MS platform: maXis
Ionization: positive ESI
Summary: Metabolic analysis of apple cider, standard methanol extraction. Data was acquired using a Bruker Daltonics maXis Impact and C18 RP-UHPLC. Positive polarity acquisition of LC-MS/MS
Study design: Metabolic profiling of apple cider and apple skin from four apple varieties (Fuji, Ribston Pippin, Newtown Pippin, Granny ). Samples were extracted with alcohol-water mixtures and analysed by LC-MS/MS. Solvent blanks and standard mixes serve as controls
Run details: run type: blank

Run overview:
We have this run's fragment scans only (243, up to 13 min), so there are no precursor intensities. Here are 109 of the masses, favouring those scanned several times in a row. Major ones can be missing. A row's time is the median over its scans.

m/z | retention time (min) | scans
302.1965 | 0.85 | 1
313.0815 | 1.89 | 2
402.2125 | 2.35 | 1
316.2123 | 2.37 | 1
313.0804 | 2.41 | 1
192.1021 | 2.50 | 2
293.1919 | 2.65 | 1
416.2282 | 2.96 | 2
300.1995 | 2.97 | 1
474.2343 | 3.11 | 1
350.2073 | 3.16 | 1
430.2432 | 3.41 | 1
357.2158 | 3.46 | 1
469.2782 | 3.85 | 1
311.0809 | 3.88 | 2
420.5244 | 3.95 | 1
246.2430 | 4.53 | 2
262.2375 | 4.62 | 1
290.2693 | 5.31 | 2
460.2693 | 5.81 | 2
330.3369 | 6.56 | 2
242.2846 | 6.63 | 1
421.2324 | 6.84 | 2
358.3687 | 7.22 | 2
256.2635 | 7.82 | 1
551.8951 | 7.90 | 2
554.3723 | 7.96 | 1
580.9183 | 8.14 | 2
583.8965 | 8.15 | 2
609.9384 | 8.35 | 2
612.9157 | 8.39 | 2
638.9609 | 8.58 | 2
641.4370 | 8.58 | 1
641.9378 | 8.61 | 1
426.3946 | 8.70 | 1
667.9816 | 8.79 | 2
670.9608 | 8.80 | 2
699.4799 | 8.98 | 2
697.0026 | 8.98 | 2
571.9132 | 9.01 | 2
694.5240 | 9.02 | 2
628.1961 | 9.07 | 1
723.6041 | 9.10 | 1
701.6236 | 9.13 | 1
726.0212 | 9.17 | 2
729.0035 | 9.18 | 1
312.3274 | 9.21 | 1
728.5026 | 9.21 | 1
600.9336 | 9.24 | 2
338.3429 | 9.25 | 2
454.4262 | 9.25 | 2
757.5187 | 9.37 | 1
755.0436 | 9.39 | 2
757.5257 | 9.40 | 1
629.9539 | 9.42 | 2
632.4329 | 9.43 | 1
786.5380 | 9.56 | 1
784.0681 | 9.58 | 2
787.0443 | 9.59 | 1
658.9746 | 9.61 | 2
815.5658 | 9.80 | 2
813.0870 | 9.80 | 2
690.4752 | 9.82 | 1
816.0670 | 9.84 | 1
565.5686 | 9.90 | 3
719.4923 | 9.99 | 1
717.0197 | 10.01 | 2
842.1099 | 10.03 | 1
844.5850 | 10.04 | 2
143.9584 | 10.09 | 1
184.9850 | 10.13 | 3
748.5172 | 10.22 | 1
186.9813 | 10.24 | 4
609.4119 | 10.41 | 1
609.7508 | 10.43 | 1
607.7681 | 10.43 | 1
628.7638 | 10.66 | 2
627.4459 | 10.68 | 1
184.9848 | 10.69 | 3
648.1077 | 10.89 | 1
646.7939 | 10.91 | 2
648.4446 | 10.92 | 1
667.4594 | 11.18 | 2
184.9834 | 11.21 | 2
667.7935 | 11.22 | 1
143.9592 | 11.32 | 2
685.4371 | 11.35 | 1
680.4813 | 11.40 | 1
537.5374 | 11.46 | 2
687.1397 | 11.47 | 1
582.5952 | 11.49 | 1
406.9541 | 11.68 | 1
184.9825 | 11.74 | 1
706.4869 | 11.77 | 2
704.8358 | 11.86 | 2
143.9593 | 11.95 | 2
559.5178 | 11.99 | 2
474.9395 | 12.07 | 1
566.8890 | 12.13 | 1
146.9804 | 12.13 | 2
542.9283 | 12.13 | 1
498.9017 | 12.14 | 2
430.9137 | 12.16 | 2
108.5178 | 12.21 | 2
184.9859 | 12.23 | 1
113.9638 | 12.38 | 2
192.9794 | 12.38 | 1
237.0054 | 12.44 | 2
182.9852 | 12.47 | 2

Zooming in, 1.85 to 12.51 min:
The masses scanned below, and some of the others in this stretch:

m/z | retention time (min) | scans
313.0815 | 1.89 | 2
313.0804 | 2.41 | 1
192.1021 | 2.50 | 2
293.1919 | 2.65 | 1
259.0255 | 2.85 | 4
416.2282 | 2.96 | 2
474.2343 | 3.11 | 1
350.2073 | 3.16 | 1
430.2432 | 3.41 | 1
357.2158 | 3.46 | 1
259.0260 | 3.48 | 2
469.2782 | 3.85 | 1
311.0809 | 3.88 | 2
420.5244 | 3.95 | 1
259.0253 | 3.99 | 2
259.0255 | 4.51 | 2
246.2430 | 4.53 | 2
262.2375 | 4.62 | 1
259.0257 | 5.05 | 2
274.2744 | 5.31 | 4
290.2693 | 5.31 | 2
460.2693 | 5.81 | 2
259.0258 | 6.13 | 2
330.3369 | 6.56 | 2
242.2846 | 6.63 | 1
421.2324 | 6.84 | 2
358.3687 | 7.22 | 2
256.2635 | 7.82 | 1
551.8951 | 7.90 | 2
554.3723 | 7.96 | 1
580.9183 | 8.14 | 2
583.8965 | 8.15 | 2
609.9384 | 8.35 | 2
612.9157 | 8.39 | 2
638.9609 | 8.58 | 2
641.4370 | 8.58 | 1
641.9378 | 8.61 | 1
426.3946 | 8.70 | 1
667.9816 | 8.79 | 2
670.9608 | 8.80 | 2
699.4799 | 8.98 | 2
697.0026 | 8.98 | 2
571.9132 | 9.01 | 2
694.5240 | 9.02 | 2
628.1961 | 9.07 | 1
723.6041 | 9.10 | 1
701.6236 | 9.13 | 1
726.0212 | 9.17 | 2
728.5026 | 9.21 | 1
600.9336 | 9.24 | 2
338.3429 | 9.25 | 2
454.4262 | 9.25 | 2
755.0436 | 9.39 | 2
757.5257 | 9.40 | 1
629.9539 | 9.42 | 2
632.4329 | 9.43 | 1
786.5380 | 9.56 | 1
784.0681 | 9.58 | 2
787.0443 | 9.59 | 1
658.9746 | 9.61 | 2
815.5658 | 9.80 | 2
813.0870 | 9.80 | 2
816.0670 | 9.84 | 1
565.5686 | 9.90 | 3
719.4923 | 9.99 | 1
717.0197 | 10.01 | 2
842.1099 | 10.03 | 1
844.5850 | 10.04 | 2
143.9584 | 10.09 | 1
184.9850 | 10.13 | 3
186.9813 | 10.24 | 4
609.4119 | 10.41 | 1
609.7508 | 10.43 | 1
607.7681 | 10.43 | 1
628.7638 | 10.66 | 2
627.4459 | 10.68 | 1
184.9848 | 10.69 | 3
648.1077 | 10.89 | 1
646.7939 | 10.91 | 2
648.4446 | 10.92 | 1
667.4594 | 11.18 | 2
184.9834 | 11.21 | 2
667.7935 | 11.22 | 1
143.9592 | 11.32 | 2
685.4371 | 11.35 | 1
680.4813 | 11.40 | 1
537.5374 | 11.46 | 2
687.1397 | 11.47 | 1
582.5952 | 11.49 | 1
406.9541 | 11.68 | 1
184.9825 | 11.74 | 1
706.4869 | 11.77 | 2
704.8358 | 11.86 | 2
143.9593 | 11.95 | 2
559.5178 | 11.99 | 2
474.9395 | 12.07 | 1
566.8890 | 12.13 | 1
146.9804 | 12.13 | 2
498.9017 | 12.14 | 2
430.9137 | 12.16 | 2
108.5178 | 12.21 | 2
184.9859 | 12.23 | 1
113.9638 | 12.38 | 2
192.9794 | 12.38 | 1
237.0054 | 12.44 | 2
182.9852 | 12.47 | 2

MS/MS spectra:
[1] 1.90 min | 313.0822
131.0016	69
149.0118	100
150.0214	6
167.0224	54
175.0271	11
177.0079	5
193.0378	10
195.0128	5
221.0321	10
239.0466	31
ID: Likely metal adduct ion. Estimated probability 0.83.

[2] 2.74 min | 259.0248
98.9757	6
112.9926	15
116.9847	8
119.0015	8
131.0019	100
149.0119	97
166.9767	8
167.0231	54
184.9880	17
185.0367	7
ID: Likely metal adduct ion. Estimated probability 0.82.

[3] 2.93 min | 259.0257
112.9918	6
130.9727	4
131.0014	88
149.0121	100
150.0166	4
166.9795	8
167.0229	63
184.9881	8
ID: Likely metal adduct ion. Estimated probability 0.82.

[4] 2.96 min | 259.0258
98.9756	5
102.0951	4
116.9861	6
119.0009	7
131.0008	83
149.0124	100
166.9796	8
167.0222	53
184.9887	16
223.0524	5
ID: Likely metal adduct ion. Estimated probability 0.82.

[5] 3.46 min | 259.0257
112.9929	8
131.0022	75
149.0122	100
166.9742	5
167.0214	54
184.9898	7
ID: Likely metal adduct ion. Estimated probability 0.82.

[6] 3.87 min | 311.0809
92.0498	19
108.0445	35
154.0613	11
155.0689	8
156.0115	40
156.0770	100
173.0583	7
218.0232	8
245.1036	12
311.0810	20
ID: Likely Sulfadimethoxine, COc1cc(NS(=O)(=O)c2ccc(N)cc2)nc(OC)n1 (C12H14N4O4S, [M+H]+). Estimated probability 0.79.
Structure candidates for C12H14N4O4S [M+H]+, most likely first:
- Sulfadimethoxine, COc1cc(NS(=O)(=O)c2ccc(N)cc2)nc(OC)n1 79%
- sulphamoprine, COc1cc(OC)nc(NS(=O)(=O)c2ccc(N)cc2)n1 9%
- Sulfadoxine, COc1ncnc(NS(=O)(=O)c2ccc(N)cc2)c1OC 5%
- not listed 7%
Annotated peaks:
- 311.0810 = precursor
- 245.1036 = C12H13N4O2+ (loss of H2O2S)
- 218.0232 = C6H8N3O4S+ (loss of C6H7N)
- 156.0770 = C6H10N3O2+
- 156.0115 = C6H6NO2S+
- 154.0613 = C6H8N3O2+
- 108.0445 = C6H6NO+
- 92.0498 = C6H6N+

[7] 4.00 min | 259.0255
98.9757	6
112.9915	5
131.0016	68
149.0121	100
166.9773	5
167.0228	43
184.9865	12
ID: Likely metal adduct ion. Estimated probability 0.82.

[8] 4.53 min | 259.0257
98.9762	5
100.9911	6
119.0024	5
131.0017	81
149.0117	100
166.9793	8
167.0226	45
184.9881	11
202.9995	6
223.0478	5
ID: Likely metal adduct ion. Estimated probability 0.82.

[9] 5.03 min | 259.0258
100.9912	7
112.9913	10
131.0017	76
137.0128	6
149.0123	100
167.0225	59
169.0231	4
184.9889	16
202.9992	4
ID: Likely metal adduct ion. Estimated probability 0.82.

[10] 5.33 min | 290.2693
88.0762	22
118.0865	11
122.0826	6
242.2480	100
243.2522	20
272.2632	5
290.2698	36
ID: Ion C16H36NO3+, likely [M+H]+ of C16H35NO3; structure open. Estimated probability 0.81.
Structure candidates for C16H35NO3 [M+H]+, most likely first:
- N,N-bis(2-hydroxyethyl)dodecan-1-amine oxide, CCCCCCCCCCCC[N+]([O-])(CCO)CCO 46%
- not listed 54%
Annotated peaks:
- 290.2698 = precursor
- 242.2480 = C15H32NO+ (loss of CH4O2)
- 118.0865 = C5H12NO2+
- 88.0762 = C4H10NO+

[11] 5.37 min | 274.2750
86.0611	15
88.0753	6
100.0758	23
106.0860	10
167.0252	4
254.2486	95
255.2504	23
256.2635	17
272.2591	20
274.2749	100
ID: Composition C16H36NO2+; not identified further.

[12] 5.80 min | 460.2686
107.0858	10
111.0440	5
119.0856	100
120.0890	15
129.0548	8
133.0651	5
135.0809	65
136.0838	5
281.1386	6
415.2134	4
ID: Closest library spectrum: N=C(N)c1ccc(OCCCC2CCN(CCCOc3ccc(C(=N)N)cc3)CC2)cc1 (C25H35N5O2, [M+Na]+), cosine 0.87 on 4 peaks; too weak to name it. Formula: undetermined. By mass alone: 135.0809 C9H11O+, 119.0856 C9H11+, 107.0858 C8H11+.

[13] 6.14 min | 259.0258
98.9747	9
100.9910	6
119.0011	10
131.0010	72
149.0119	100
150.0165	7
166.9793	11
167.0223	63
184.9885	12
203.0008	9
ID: Likely metal adduct ion. Estimated probability 0.82.

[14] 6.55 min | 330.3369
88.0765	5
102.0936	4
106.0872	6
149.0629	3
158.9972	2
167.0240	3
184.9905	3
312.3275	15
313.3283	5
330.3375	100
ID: Composition C20H44NO2+; not identified further. This scan alone may not settle the call. Estimated probability 0.96.
Structure candidates for C20H43NO2 [M+H]+, most likely first:
- 2-[hexadecyl(2-hydroxyethyl)amino]ethanol, CCCCCCCCCCCCCCCCN(CCO)CCO 32%
- not listed 68%
Annotated peaks:
- 330.3375 = precursor
- 312.3275 = C20H42NO+ (loss of H2O)
- 106.0872 = C4H12NO2+
- 88.0765 = C4H10NO+

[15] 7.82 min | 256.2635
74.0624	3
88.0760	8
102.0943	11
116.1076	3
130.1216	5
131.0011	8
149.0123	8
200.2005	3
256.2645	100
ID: Ion C16H34NO+, likely [M+H]+ of C16H33NO; structure open.

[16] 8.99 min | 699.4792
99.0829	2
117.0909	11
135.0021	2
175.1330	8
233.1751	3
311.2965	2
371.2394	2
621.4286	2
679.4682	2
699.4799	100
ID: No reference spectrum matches. Formula: undetermined. Mass differences fit HF to 679.4682, C6H6 to 621.4286.

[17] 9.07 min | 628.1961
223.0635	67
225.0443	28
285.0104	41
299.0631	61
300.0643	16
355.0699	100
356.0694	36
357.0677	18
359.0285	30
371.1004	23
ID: Likely siloxane background ion. Estimated probability 0.95.

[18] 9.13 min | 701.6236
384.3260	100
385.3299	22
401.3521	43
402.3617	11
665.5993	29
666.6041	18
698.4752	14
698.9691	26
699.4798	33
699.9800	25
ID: Tentative composition C44H81N2O4+. Estimated probability 0.67.
Structure candidates for C44H80N2O4 [M+H]+, most likely first:
- CCCCCCC(O)CCCCCCCCCCC(=O)NCc1cccc(CNC(=O)CCCCCCCCCCC(O)CCCCCC)c1 28%
- CCCCCCC(O)CCCCCCCCCCC(=O)NCc1ccc(CNC(=O)CCCCCCCCCCC(O)CCCCCC)cc1 17%
- CCCCCCCC(O)CCCCCCCCCC(=O)NCc1cccc(CNC(=O)CCCCCCCCCC(O)CCCCCCC)c1 3%
- not listed 52%
Annotated peaks:
- 666.6041 = C44H78N2O2+•
- 665.5993 = C44H77N2O2+ (loss of 2 H2O)
- 402.3617 = C26H46N2O+•
- 401.3521 = C26H45N2O+
- 384.3260 = C26H42NO+

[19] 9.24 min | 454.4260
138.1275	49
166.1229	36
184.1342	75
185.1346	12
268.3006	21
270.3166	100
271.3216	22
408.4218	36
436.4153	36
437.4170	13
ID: Tentatively 10-(octadecylamino)-10-oxodecanoic acid, CCCCCCCCCCCCCCCCCCNC(=O)CCCCCCCCC(=O)O or a related isomer (C28H55NO3, [M+H]+). Estimated probability 0.69. Class: Fatty Acyls.
Annotated peaks:
- 436.4153 = C28H54NO2+ (loss of H2O)
- 408.4218 = C27H54NO+ (loss of CH2O2)
- 270.3166 = C18H40N+
- 268.3006 = C18H38N+
- 184.1342 = C10H18NO2+
- 166.1229 = C10H16NO+
- 138.1275 = C9H16N+

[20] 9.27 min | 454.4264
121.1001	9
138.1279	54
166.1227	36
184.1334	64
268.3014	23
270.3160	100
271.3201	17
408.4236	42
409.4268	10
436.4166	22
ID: Tentatively 10-(octadecylamino)-10-oxodecanoic acid, CCCCCCCCCCCCCCCCCCNC(=O)CCCCCCCCC(=O)O or a related isomer (C28H55NO3, [M+H]+). Estimated probability 0.69.
Annotated peaks:
- 436.4166 = C28H54NO2+ (loss of H2O)
- 270.3160 = C18H40N+
- 268.3014 = C18H38N+
- 184.1334 = C10H18NO2+
- 166.1227 = C10H16NO+
- 138.1279 = C9H16N+
- 121.1001 = C9H13+

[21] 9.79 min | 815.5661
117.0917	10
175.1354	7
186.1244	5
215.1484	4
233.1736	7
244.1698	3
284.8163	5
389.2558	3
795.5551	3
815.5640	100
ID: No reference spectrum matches. Formula: undetermined. Mass differences fit HF to 795.5551. By mass alone: 117.0917 C6H13O2+.

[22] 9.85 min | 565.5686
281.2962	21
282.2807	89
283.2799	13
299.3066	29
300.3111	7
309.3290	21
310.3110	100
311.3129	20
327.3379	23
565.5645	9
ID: Likely N-[2-(hexadecanoylamino)ethyl]octadecanamide, CCCCCCCCCCCCCCCCCC(=O)NCCNC(=O)CCCCCCCCCCCCCCC or a close isomer (C36H72N2O2, [M+H]+). Estimated probability 0.73. Class: Fatty Acyls.
Annotated peaks:
- 565.5645 = precursor
- 327.3379 = C20H43N2O+
- 310.3110 = C20H40NO+
- 299.3066 = C18H39N2O+
- 282.2807 = C18H36NO+
- 281.2962 = C18H37N2+

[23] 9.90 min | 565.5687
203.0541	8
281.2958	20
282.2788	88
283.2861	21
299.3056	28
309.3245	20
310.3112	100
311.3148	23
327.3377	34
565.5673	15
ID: Likely N-[2-(hexadecanoylamino)ethyl]octadecanamide, CCCCCCCCCCCCCCCCCC(=O)NCCNC(=O)CCCCCCCCCCCCCCC or a close isomer (C36H72N2O2, [M+H]+). Estimated probability 0.73.
Annotated peaks:
- 565.5673 = precursor
- 327.3377 = C20H43N2O+
- 310.3112 = C20H40NO+
- 309.3245 = C20H41N2+
- 299.3056 = C18H39N2O+
- 282.2788 = C18H36NO+
- 281.2958 = C18H37N2+

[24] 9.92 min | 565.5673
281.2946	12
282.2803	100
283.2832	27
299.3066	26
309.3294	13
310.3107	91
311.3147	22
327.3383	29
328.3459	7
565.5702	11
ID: Likely N-[2-(hexadecanoylamino)ethyl]octadecanamide, CCCCCCCCCCCCCCCCCC(=O)NCCNC(=O)CCCCCCCCCCCCCCC or a close isomer (C36H72N2O2, [M+H]+). Estimated probability 0.73.
Annotated peaks:
- 565.5702 = precursor
- 327.3383 = C20H43N2O+
- 310.3107 = C20H40NO+
- 299.3066 = C18H39N2O+
- 282.2803 = C18H36NO+
- 281.2946 = C18H37N2+

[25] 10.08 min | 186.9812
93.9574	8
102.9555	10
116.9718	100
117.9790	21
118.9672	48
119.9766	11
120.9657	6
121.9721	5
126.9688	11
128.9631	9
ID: Likely inorganic or metal-containing ion. Estimated probability 0.80.

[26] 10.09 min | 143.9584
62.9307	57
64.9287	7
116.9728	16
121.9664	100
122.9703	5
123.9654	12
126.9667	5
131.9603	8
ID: Likely inorganic or metal-containing ion. Estimated probability 0.80.

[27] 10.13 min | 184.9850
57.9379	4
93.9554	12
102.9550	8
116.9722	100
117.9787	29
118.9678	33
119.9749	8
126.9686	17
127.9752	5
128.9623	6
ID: Likely inorganic or metal-containing ion. Estimated probability 0.80.

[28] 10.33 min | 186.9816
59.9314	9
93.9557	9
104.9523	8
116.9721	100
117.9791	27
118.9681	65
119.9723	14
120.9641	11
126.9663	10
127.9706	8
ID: Likely inorganic or metal-containing ion. Estimated probability 0.80.

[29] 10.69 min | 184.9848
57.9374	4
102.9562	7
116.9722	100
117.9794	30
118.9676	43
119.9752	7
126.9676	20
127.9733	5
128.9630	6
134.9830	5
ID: Likely inorganic or metal-containing ion. Estimated probability 0.80.

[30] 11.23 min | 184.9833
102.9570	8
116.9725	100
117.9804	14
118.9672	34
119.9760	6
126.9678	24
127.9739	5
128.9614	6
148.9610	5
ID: Likely inorganic or metal-containing ion. Estimated probability 0.80.

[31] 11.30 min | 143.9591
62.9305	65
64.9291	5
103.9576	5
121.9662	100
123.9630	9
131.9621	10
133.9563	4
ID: Likely inorganic or metal-containing ion. Estimated probability 0.80.

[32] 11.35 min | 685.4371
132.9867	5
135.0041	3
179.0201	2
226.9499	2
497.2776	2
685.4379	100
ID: Tentative composition C42H63NaO4P+. Another ion of the same compound would help confirm this.

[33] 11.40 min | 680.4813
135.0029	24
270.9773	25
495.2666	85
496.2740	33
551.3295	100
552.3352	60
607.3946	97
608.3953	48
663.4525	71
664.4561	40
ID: Likely Tris(2,4-di-tert-butylphenyl)phosphate, CC(C)(C)c1ccc(OP(=O)(Oc2ccc(C(C)(C)C)cc2C(C)(C)C)Oc2ccc(C(C)(C)C)cc2C(C)(C)C)c(C(C)(C)C)c1 (C42H63O4P, [M+NH4]+). Estimated probability 0.81.
Structure candidates for C42H63O4P [M+NH4]+, most likely first:
- Tris(2,4-di-tert-butylphenyl)phosphate, CC(C)(C)c1ccc(OP(=O)(Oc2ccc(C(C)(C)C)cc2C(C)(C)C)Oc2ccc(C(C)(C)C)cc2C(C)(C)C)c(C(C)(C)C)c1 81%
- not listed 19%
Annotated peaks:
- 664.4561 = C42H65O4P+•
- 663.4525 = C42H64O4P+ (loss of NH3)
- 607.3946 = C38H56O4P+ (loss of C4H11N)
- 552.3352 = C34H49O4P+•
- 551.3295 = C34H48O4P+
- 496.2740 = C30H41O4P+•
- 495.2666 = C30H40O4P+

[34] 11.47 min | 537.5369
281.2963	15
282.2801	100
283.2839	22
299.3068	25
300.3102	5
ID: Tentatively N-[2-(hexadecanoylamino)ethyl]hexadecanamide, CCCCCCCCCCCCCCCC(=O)NCCNC(=O)CCCCCCCCCCCCCCC or a related isomer (C34H68N2O2, [M+H]+). Estimated probability 0.68. Class: Fatty Acyls.
Annotated peaks:
- 299.3068 = C18H39N2O+
- 282.2801 = C18H36NO+
- 281.2963 = C18H37N2+

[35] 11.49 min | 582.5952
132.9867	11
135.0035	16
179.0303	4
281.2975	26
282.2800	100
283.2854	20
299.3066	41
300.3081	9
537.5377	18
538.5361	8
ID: Likely N-[2-(hexadecanoylamino)ethyl]octadecanamide, CCCCCCCCCCCCCCCCCC(=O)NCCNC(=O)CCCCCCCCCCCCCCC or a close isomer (C36H72N2O2, [M+NH4]+). Estimated probability 0.70.
Annotated peaks:
- 537.5377 = C34H69N2O2+ (loss of C2H7N)
- 299.3066 = C18H39N2O+
- 282.2800 = C18H36NO+

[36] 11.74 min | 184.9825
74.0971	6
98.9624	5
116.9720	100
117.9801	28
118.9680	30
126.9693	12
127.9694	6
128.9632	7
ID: Likely inorganic or metal-containing ion. Estimated probability 0.80.

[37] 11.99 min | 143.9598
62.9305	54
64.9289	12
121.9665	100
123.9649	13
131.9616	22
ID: Likely inorganic or metal-containing ion. Estimated probability 0.80.

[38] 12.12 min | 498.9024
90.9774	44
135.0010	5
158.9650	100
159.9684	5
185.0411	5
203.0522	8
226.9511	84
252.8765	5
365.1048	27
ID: Likely salt cluster ion. Estimated probability 0.96.

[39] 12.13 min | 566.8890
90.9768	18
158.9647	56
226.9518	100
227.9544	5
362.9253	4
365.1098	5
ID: Likely salt cluster ion. Estimated probability 0.80.

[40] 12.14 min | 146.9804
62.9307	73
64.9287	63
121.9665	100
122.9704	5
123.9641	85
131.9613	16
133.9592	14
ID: Likely inorganic or metal-containing ion. Estimated probability 0.80.

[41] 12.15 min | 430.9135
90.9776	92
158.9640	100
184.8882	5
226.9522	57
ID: Likely salt cluster ion. Estimated probability 0.80.

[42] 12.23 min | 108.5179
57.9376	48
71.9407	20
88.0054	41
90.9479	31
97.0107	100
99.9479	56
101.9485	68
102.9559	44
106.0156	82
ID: Likely inorganic or metal-containing ion. This scan alone may not settle the call. Estimated probability 0.75.

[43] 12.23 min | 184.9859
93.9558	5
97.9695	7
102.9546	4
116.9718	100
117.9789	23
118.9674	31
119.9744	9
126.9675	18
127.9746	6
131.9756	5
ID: Likely inorganic or metal-containing ion. Estimated probability 0.80.

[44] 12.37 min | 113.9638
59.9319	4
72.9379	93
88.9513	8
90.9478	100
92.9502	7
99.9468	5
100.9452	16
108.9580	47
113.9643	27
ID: Likely inorganic or metal-containing ion. Estimated probability 0.80.

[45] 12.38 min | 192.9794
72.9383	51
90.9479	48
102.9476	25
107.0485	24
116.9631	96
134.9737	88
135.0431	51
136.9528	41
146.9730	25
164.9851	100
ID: Likely inorganic or metal-containing ion. Estimated probability 0.80.

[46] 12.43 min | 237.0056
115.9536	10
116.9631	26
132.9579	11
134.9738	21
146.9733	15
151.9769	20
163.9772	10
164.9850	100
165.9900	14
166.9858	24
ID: Likely inorganic or metal-containing ion. Estimated probability 0.80.

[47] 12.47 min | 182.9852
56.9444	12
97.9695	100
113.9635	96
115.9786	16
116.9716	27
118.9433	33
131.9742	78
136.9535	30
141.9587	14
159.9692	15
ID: Likely inorganic or metal-containing ion. Estimated probability 0.80.

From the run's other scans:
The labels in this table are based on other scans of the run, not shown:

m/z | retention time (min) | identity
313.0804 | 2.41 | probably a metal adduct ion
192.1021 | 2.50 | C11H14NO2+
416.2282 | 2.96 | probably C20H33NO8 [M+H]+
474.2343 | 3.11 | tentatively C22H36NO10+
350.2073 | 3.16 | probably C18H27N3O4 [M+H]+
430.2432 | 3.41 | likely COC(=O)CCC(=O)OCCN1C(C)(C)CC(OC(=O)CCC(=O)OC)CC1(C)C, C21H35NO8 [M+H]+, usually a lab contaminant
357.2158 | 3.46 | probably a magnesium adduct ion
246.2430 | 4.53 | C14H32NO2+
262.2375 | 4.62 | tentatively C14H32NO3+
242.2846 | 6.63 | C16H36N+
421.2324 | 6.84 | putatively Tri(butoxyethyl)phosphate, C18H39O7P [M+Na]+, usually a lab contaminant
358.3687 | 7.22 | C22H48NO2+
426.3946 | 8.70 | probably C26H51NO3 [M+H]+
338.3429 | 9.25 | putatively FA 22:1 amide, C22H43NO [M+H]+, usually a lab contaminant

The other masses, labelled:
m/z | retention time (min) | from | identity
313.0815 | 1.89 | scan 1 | probably a metal adduct ion
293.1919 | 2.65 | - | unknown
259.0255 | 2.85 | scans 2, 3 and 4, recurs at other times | probably a metal adduct ion (perhaps background, or a peak's tail)
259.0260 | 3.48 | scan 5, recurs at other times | probably a metal adduct ion (perhaps background, or a peak's tail)
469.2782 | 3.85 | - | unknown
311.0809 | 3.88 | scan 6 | likely Sulfadimethoxine, C12H14N4O4S [M+H]+, often an added standard
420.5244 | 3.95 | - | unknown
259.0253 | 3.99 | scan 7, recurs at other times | probably a metal adduct ion (perhaps background, or a peak's tail)
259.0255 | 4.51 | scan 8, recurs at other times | probably a metal adduct ion (perhaps background, or a peak's tail)
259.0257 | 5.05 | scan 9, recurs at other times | probably a metal adduct ion (perhaps background, or a peak's tail)
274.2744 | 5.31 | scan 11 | probably C16H36NO2+
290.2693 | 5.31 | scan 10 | probably C16H35NO3 [M+H]+
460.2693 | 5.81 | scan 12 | unknown
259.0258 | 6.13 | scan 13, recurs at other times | probably a metal adduct ion (perhaps background, or a peak's tail)
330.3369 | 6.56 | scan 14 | probably C20H44NO2+
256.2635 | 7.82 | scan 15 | probably C16H33NO [M+H]+
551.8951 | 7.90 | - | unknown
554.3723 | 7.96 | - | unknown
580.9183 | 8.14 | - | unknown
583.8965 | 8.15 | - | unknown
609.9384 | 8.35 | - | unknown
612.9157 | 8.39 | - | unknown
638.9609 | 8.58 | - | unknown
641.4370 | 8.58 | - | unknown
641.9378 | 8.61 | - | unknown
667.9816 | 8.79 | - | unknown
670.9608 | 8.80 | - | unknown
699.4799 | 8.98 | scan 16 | unknown
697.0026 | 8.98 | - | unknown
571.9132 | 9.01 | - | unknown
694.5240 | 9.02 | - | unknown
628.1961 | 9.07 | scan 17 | probably a siloxane background ion
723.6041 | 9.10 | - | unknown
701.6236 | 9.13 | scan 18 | tentatively C44H81N2O4+
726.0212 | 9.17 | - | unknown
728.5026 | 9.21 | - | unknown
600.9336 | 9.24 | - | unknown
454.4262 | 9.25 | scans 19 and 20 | tentatively 10-(octadecylamino)-10-oxodecanoic acid or an isomer, C28H55NO3 [M+H]+, usually a lab contaminant
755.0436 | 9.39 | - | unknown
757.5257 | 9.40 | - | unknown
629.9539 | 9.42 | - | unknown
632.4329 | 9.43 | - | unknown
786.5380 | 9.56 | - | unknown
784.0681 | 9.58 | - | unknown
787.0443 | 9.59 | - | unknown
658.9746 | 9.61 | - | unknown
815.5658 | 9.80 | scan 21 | unknown
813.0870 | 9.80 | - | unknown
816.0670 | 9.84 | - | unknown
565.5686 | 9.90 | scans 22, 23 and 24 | likely N-[2-(hexadecanoylamino)ethyl]octadecanamide or an isomer, C36H72N2O2 [M+H]+, usually a lab contaminant
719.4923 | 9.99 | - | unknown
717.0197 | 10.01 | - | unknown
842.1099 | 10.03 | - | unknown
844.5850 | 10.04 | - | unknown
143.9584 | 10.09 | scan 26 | probably an inorganic or metal-containing ion
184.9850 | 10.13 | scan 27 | probably an inorganic or metal-containing ion
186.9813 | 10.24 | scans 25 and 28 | probably an inorganic or metal-containing ion
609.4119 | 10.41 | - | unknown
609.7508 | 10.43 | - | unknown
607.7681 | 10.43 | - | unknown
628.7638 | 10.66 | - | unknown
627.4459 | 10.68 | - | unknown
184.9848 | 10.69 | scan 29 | probably an inorganic or metal-containing ion
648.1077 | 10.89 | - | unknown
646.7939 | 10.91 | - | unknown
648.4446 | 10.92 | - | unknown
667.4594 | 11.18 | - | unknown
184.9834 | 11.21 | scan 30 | probably an inorganic or metal-containing ion
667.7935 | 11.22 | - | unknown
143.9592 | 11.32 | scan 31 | probably an inorganic or metal-containing ion
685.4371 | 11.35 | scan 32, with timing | probably [M+Na]+ of the molecule that gives 680.4813 (likely Tris(2,4-di-tert-butylphenyl)phosphate), usually a lab contaminant
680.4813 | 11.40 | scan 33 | likely Tris(2,4-di-tert-butylphenyl)phosphate, C42H63O4P [M+NH4]+, usually a lab contaminant
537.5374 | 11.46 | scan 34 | tentatively N-[2-(hexadecanoylamino)ethyl]hexadecanamide or an isomer, C34H68N2O2 [M+H]+, usually a lab contaminant
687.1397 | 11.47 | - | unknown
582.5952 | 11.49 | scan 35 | likely N-[2-(hexadecanoylamino)ethyl]octadecanamide or an isomer, C36H72N2O2 [M+NH4]+, usually a lab contaminant
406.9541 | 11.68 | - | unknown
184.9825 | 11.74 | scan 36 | probably an inorganic or metal-containing ion
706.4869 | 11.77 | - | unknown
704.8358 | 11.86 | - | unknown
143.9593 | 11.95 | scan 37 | probably an inorganic or metal-containing ion
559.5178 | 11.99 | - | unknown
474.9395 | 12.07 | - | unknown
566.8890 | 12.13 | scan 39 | probably a salt cluster ion
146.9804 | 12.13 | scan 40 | probably an inorganic or metal-containing ion
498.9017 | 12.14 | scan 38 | probably a salt cluster ion
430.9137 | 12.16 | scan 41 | probably a salt cluster ion
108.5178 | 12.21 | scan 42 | probably an inorganic or metal-containing ion
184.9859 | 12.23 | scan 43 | probably an inorganic or metal-containing ion
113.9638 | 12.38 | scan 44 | probably an inorganic or metal-containing ion
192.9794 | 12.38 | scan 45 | probably an inorganic or metal-containing ion
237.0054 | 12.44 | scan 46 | probably an inorganic or metal-containing ion
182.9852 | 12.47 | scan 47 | probably an inorganic or metal-containing ion

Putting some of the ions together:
- At 11.40 min, 2 masses probably come from one molecule, likely Tris(2,4-di-tert-butylphenyl)phosphate (C42H63O4P), usually a lab contaminant: 680.4813 [M+NH4]+ and 685.4371 [M+Na]+.